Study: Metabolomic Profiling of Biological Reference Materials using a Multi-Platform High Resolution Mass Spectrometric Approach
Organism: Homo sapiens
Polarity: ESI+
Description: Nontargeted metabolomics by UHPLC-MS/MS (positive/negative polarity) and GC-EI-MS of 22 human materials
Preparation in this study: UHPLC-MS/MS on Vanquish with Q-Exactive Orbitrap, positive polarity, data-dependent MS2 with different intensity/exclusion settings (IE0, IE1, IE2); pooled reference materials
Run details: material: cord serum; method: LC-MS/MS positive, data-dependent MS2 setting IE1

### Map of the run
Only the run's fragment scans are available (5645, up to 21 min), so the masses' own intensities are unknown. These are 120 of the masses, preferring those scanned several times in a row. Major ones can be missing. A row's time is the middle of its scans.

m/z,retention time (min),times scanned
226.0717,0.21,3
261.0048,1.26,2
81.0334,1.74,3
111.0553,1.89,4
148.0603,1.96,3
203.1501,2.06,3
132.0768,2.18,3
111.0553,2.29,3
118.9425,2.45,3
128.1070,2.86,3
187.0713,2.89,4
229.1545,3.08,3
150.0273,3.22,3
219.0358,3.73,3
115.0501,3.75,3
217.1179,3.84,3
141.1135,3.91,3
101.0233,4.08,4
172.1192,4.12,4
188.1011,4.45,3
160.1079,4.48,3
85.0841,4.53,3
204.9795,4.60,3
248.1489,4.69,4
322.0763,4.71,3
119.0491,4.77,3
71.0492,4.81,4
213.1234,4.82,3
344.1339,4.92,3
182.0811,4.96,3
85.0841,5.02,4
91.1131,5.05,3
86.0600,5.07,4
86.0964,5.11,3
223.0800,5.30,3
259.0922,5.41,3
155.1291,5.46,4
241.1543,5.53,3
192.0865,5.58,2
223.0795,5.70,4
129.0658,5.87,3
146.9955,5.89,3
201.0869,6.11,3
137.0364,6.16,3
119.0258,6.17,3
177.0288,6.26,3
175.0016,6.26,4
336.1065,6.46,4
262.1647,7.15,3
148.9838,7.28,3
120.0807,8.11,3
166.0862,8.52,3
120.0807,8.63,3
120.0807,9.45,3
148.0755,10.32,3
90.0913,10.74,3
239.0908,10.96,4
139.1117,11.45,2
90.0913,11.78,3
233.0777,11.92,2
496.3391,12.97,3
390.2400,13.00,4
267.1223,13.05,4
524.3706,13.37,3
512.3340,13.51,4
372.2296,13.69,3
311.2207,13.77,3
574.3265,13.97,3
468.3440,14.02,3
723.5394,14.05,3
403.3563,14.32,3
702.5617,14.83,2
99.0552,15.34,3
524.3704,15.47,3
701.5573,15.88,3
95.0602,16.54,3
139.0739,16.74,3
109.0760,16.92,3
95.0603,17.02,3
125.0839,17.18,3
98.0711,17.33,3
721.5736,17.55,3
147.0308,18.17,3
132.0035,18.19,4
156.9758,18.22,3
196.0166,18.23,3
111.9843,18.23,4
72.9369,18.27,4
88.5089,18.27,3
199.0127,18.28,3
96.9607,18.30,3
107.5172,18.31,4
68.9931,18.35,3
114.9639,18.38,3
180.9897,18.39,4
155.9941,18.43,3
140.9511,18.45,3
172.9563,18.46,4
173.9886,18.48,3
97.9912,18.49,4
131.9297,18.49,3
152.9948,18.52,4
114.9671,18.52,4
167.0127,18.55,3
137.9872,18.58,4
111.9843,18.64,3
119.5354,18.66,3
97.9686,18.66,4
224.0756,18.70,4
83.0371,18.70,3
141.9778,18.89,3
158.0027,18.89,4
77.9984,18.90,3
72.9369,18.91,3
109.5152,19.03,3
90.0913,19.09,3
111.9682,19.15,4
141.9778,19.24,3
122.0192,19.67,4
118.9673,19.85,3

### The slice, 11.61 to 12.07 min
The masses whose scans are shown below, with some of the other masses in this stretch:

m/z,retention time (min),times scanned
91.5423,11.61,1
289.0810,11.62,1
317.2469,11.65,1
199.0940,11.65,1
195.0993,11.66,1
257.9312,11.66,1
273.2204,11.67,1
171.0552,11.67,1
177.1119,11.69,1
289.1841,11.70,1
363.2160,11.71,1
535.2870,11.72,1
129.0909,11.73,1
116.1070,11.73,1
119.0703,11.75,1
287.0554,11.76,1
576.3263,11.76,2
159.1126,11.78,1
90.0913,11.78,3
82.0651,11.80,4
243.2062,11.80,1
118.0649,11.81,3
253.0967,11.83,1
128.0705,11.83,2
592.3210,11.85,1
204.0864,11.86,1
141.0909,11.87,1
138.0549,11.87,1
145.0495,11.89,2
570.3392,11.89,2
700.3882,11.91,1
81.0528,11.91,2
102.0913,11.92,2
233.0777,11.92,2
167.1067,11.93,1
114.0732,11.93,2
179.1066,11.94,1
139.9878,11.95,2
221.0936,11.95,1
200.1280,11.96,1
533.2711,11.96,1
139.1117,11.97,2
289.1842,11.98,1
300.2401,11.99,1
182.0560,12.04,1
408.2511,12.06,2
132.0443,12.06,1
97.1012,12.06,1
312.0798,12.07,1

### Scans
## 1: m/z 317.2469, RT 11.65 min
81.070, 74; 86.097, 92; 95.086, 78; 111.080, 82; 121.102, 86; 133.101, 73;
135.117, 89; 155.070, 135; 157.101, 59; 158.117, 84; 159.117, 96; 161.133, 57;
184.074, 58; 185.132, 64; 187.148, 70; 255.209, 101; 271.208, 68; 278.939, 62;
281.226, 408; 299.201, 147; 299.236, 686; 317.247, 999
Ion C21H33O2+; neutral C21H32O2, RDBE 6; structure open.
Peak formulas, by exact mass:
- 317.247: C21H33O2+ (precursor)
- 299.236: C21H31O+
- 281.226: C21H29+
- 187.148: C14H19+
- 185.132: C14H17+
- 161.133: C12H17+
- 159.117: C12H15+
- 157.101: C12H13+
- 135.117: C10H15+
- 133.101: C10H13+
- 121.102: C9H13+
- 111.080: C7H11O+
- 95.086: C7H11+
- 81.070: C6H9+

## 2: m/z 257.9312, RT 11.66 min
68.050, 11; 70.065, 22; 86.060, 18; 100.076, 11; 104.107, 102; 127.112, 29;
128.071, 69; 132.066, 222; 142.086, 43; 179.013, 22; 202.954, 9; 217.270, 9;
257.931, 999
No annotation.

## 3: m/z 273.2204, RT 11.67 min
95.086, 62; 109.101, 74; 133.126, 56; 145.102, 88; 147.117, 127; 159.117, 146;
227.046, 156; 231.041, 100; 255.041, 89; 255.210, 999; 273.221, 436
Composition C19H29O+; not identified further. (p = 1.00).
Peak formulas, by exact mass:
- 273.221: C19H29O+ (precursor)
- 255.210: C19H27+
- 159.117: C12H15+
- 147.117: C11H15+
- 145.102: C11H13+
- 109.101: C8H13+
- 95.086: C7H11+

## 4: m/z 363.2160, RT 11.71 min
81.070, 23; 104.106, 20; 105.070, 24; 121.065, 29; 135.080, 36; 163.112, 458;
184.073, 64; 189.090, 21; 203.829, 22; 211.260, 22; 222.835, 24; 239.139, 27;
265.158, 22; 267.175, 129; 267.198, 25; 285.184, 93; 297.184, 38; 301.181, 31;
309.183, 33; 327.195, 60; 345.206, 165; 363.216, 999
Composition C21H31O5+; not identified further. (p = 1.00). Class: Steroids and steroid derivatives.
Peak formulas, by exact mass:
- 363.216: C21H31O5+ (precursor)
- 345.206: C21H29O4+
- 327.195: C21H27O3+
- 301.181: C19H25O3+
- 297.184: C20H25O2+
- 285.184: C19H25O2+
- 267.175: C19H23O+
- 189.090: C12H13O2+
- 163.112: C11H15O+
- 135.080: C9H11O+
- 121.065: C8H9O+
- 105.070: C8H9+
- 81.070: C6H9+

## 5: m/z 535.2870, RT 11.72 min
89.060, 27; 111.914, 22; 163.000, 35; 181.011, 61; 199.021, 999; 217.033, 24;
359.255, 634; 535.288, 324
C27H44NaO9+; most likely C27H44O9 as [M+Na]+. No structure assigned. (p = 1.00).
Peak formulas, by exact mass:
- 535.288: C27H44NaO9+ (precursor)
- 359.255: C21H36NaO3+
- 199.021: C6H8NaO6+
- 181.011: C6H6NaO5+
Chance of each structure for C27H44O9 [M+Na]+:
- Pregnanetriol 3a-O-b-glucuronide, CC(O)C1(O)CCC2C3CCC4CC(OC5OC(C(=O)O)C(O)C(O)C5O)CCC4(C)C3CCC21C (12%)
- CC(O)C1CCC2C3CC(O)C4CC(OC5OC(C(=O)O)C(O)C(O)C5O)CCC4(C)C3CCC12C (12%)
- CC(O)C1CCC2C3CC(OC4OC(C(=O)O)C(O)C(O)C4O)C4CC(O)CCC4(C)C3CCC12C (7%)
- CC(OC1OC(C(=O)O)C(O)C(O)C1O)C1CCC2C3CC(O)C4CC(O)CCC4(C)C3CCC12C (3%)
- other (66%)

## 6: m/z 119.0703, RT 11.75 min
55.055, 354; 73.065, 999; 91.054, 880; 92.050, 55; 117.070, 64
C5H11O3+; most likely C5H10O3 as [M+H]+. No structure assigned. (p = 0.98).
Peak formulas, by exact mass:
- 73.065: C4H9O+
- 55.055: C4H7+
Chance of each structure for C5H10O3 [M+H]+:
- 2-Hydroxy-3-methylbutyric acid, CC(C)C(O)C(=O)O (36%)
- CCCC(O)C(=O)O (15%)
- 2-hydroxy-2-methylbutyric acid, CCC(C)(O)C(=O)O (8%)
- 3-hydroxy-2,2-dimethylpropanoic acid, CC(C)(CO)C(=O)O (4%)
- other (37%)

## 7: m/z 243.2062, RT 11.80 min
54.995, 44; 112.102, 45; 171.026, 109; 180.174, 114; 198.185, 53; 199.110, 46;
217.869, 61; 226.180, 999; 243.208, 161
Composition C13H27N2O2+; not identified further. (p = 0.94).
Peak formulas, by exact mass:
- 243.208: C13H27N2O2+ (precursor)
- 226.180: C13H24NO2+
- 198.185: C12H24NO+
- 180.174: C12H22N+
Chance of each structure for C13H26N2O2 [M+H]+:
- CCC=CCCCNC(CCCCN)C(=O)O (11%)
- other (89%)

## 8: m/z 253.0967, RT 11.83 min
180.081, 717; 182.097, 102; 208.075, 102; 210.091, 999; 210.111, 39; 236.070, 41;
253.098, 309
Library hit: Carbamazepine-10,11-epoxide; C15H12N2O2; [M+H]+; NC(=O)N1c2ccccc2C2OC2c2ccccc21.
Peak formulas, by exact mass:
- 253.098: C15H13N2O2+ (precursor)
- 236.070: C15H10NO2+
- 210.091: C14H12NO+
- 208.075: C14H10NO+
- 182.097: C13H12N+
- 180.081: C13H10N+

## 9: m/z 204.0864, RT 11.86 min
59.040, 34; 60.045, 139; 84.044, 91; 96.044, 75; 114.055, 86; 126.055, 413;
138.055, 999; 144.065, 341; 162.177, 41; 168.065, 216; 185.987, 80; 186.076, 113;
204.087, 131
Composition C8H14NO5+; not identified further. (p = 1.00). Class: Organooxygen compounds.
Peak formulas, by exact mass:
- 204.087: C8H14NO5+ (precursor)
- 186.076: C8H12NO4+
- 168.065: C8H10NO3+
- 144.065: C6H10NO3+
- 138.055: C7H8NO2+
- 126.055: C6H8NO2+
- 114.055: C5H8NO2+
- 96.044: C5H6NO+
- 84.044: C4H6NO+
- 60.045: C2H6NO+

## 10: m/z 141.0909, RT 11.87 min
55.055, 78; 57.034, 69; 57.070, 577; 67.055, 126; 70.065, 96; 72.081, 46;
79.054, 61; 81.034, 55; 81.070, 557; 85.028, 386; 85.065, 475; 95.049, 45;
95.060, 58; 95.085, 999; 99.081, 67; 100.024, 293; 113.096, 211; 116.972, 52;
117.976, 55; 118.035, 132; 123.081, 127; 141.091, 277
Composition C8H13O2+; not identified further. (p = 1.00).
Peak formulas, by exact mass:
- 141.091: C8H13O2+ (precursor)
- 123.081: C8H11O+
- 113.096: C7H13O+
- 99.081: C6H11O+
- 95.085: C7H11+
- 95.049: C6H7O+
- 85.065: C5H9O+
- 85.028: C4H5O2+
- 81.070: C6H9+
- 81.034: C5H5O+
- 79.054: C6H7+
- 67.055: C5H7+
- 57.070: C4H9+
- 57.034: C3H5O+
- 55.055: C4H7+

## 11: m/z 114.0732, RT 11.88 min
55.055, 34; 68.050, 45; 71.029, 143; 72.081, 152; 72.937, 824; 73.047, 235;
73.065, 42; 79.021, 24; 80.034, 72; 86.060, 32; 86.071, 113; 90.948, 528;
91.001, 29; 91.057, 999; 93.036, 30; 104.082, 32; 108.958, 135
No annotation.

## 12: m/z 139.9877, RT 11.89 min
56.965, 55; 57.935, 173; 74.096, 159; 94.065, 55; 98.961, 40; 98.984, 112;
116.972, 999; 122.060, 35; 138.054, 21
Likely inorganic or metal-containing ion. (p = 0.80)

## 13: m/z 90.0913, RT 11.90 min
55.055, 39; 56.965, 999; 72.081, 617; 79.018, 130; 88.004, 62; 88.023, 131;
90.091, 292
Composition C4H12NO+; not identified further. Some main peaks are unassigned, so the spectrum may be mixed.

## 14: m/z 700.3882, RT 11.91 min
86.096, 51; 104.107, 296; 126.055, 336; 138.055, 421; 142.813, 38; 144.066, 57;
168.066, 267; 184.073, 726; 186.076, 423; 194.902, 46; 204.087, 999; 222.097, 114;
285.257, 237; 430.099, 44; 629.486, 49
Tentative formulas, best first: C35H58NO13+ 0.19. Small ions: 168.066 C8H10NO3+, 144.066 C6H10NO3+, 138.055 C7H8NO2+, 126.055 C6H8NO2+, 104.107 C5H14NO+, 86.096 C5H12N+.

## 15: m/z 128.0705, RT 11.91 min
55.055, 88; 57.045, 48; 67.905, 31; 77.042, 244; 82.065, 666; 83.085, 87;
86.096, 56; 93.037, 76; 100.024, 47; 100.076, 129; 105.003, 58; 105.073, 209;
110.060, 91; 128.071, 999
Precursor loses H2O to 110.060, CO to 100.076, CH2O2 to 82.065. Small ions: 110.060 C6H8NO+, 100.076 C5H10NO+, 82.065 C5H8N+, 57.045 C2H5N2+, 55.055 C4H7+.

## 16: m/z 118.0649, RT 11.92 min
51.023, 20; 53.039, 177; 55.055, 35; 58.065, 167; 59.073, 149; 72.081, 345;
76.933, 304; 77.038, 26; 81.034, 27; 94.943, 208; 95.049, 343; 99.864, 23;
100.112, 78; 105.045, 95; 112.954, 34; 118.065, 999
Composition C8H8N+; not identified further.

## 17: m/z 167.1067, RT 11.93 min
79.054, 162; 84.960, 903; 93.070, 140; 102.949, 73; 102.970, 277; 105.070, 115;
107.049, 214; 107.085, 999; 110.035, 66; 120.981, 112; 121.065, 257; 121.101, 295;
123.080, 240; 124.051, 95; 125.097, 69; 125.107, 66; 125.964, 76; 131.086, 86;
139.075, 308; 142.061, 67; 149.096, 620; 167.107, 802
Composition C10H15O2+; not identified further. (p = 1.00).
Peak formulas, by exact mass:
- 167.107: C10H15O2+ (precursor)
- 149.096: C10H13O+
- 139.075: C8H11O2+
- 131.086: C10H11+
- 125.097: C8H13O+
- 123.080: C8H11O+
- 121.101: C9H13+
- 121.065: C8H9O+
- 107.085: C8H11+
- 107.049: C7H7O+
- 105.070: C8H9+
- 93.070: C7H9+
- 79.054: C6H7+

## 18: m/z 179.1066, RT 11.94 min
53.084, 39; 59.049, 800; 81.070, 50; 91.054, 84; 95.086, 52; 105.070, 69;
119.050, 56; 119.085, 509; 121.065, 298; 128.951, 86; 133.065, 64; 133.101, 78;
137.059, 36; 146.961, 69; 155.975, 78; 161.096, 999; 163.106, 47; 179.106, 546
Composition C11H15O2+; not identified further. (p = 1.00).
Peak formulas, by exact mass:
- 179.106: C11H15O2+ (precursor)
- 161.096: C11H13O+
- 133.101: C10H13+
- 133.065: C9H9O+
- 121.065: C8H9O+
- 119.085: C9H11+
- 105.070: C8H9+
- 95.086: C7H11+
- 91.054: C7H7+
- 81.070: C6H9+
- 59.049: C3H7O+

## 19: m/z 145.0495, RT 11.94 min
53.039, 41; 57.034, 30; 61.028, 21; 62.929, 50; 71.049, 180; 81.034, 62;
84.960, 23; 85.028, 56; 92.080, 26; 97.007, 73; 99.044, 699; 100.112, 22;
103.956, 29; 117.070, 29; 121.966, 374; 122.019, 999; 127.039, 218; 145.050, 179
Composition C6H9O4+; not identified further. Possibly formed in the source.

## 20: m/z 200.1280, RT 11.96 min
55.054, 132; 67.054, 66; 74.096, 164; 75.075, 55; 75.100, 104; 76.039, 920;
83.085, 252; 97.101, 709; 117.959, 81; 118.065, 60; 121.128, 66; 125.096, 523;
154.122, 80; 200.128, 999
Composition C10H18NO3+; not identified further. (p = 1.00).
Peak formulas, by exact mass:
- 200.128: C10H18NO3+ (precursor)
- 154.122: C9H16NO+
- 125.096: C8H13O+
- 118.065: C8H8N+
- 97.101: C7H13+
- 83.085: C6H11+
- 76.039: C2H6NO2+
- 74.096: C4H12N+
- 67.054: C5H7+
- 55.054: C4H7+

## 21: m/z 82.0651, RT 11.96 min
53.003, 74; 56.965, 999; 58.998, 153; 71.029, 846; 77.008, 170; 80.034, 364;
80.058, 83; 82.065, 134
Composition C5H8N+; not identified further. This ion alone may not settle the call. Some main peaks are unassigned, so the spectrum may be mixed.

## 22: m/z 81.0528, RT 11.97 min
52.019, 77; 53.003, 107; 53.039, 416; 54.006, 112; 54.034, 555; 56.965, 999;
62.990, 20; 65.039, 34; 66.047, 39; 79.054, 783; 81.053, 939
Not annotated.

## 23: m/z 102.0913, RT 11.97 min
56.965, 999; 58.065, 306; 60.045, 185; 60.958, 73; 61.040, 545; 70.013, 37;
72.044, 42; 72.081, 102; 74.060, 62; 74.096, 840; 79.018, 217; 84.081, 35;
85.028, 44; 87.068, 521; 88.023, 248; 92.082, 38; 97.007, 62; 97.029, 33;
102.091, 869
Composition C5H12NO+; not identified further.

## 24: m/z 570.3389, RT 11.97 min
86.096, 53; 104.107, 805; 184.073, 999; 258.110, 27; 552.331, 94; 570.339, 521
A weak lead: LPC 18:1;O3, C26H52NO10P, [M+H]+. (p = 0.95).
Peak formulas, by exact mass:
- 570.339: C26H53NO10P+ (precursor)
- 552.331: C26H51NO9P+
- 184.073: C5H15NO4P+
- 104.107: C5H14NO+
- 86.096: C5H12N+

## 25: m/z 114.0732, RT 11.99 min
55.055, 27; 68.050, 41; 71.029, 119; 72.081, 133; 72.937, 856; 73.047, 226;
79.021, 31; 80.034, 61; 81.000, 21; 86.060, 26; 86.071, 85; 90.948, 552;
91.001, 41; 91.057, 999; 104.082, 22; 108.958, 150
No annotation.

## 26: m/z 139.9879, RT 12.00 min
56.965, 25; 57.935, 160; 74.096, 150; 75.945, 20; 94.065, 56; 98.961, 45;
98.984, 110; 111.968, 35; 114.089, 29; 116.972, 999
Likely inorganic or metal-containing ion. (p = 0.80)

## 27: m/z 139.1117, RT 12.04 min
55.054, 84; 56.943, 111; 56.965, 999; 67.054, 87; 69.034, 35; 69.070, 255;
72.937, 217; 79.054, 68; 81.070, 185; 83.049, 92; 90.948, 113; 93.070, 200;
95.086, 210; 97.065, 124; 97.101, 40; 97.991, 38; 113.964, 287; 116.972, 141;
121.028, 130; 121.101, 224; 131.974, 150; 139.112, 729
Composition C9H15O+; not identified further. Some main peaks are unassigned, so the spectrum may be mixed.

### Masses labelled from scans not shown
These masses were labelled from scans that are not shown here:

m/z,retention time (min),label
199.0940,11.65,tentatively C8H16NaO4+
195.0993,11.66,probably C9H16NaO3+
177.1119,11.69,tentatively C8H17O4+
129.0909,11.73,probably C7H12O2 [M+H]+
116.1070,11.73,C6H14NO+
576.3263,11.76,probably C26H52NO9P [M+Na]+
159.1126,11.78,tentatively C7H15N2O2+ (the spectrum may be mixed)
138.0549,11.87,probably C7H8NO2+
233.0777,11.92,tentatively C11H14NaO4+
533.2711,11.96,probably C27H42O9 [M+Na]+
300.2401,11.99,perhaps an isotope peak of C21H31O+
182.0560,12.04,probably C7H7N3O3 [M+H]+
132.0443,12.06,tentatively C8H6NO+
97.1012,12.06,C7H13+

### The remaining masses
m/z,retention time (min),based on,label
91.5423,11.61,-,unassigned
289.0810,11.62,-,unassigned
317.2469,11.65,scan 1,C21H33O2+
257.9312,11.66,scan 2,unassigned
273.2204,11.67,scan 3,C19H29O+
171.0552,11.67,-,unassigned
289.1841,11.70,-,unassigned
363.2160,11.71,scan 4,C21H31O5+
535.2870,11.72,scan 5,probably C27H44O9 [M+Na]+
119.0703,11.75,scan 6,probably C5H10O3 [M+H]+
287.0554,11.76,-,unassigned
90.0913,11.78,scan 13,probably C4H12NO+ (the spectrum may be mixed)
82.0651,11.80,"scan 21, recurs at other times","probably C5H8N+ (the spectrum may be mixed) (perhaps background, or a peak's tail)"
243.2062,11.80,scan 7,C13H27N2O2+
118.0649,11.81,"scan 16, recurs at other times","probably C8H8N+ (perhaps background, or a peak's tail)"
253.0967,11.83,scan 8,"putatively Carbamazepine-10,11-epoxide, C15H12N2O2 [M+H]+"
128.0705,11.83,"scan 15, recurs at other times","unassigned (perhaps background, or a peak's tail)"
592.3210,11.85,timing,probably [M+Na]+ of the molecule that gives 570.3392 (tentatively LPC 18:1;O3)
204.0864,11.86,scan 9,C8H14NO5+
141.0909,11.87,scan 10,C8H13O2+
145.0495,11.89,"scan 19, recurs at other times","probably C6H9O4+ (perhaps background, or a peak's tail)"
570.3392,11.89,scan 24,"tentatively LPC 18:1;O3, C26H52NO10P [M+H]+"
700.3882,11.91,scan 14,unassigned
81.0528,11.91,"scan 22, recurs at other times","unassigned (perhaps background, or a peak's tail)"
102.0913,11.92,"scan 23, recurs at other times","probably C5H12NO+ (perhaps background, or a peak's tail)"
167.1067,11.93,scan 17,C10H15O2+
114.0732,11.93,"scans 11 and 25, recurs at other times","unassigned (perhaps background, or a peak's tail)"
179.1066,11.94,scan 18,C11H15O2+
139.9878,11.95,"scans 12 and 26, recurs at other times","probably an inorganic or metal-containing ion (perhaps background, or a peak's tail)"
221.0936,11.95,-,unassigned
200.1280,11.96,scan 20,C10H18NO3+
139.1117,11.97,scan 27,probably C9H15O+ (the spectrum may be mixed)
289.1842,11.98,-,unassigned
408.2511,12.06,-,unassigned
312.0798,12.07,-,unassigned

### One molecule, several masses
- At 11.89 min, 2 masses probably come from one molecule, tentatively LPC 18:1;O3 (C26H52NO10P): 570.3392 [M+H]+ and 592.3210 [M+Na]+.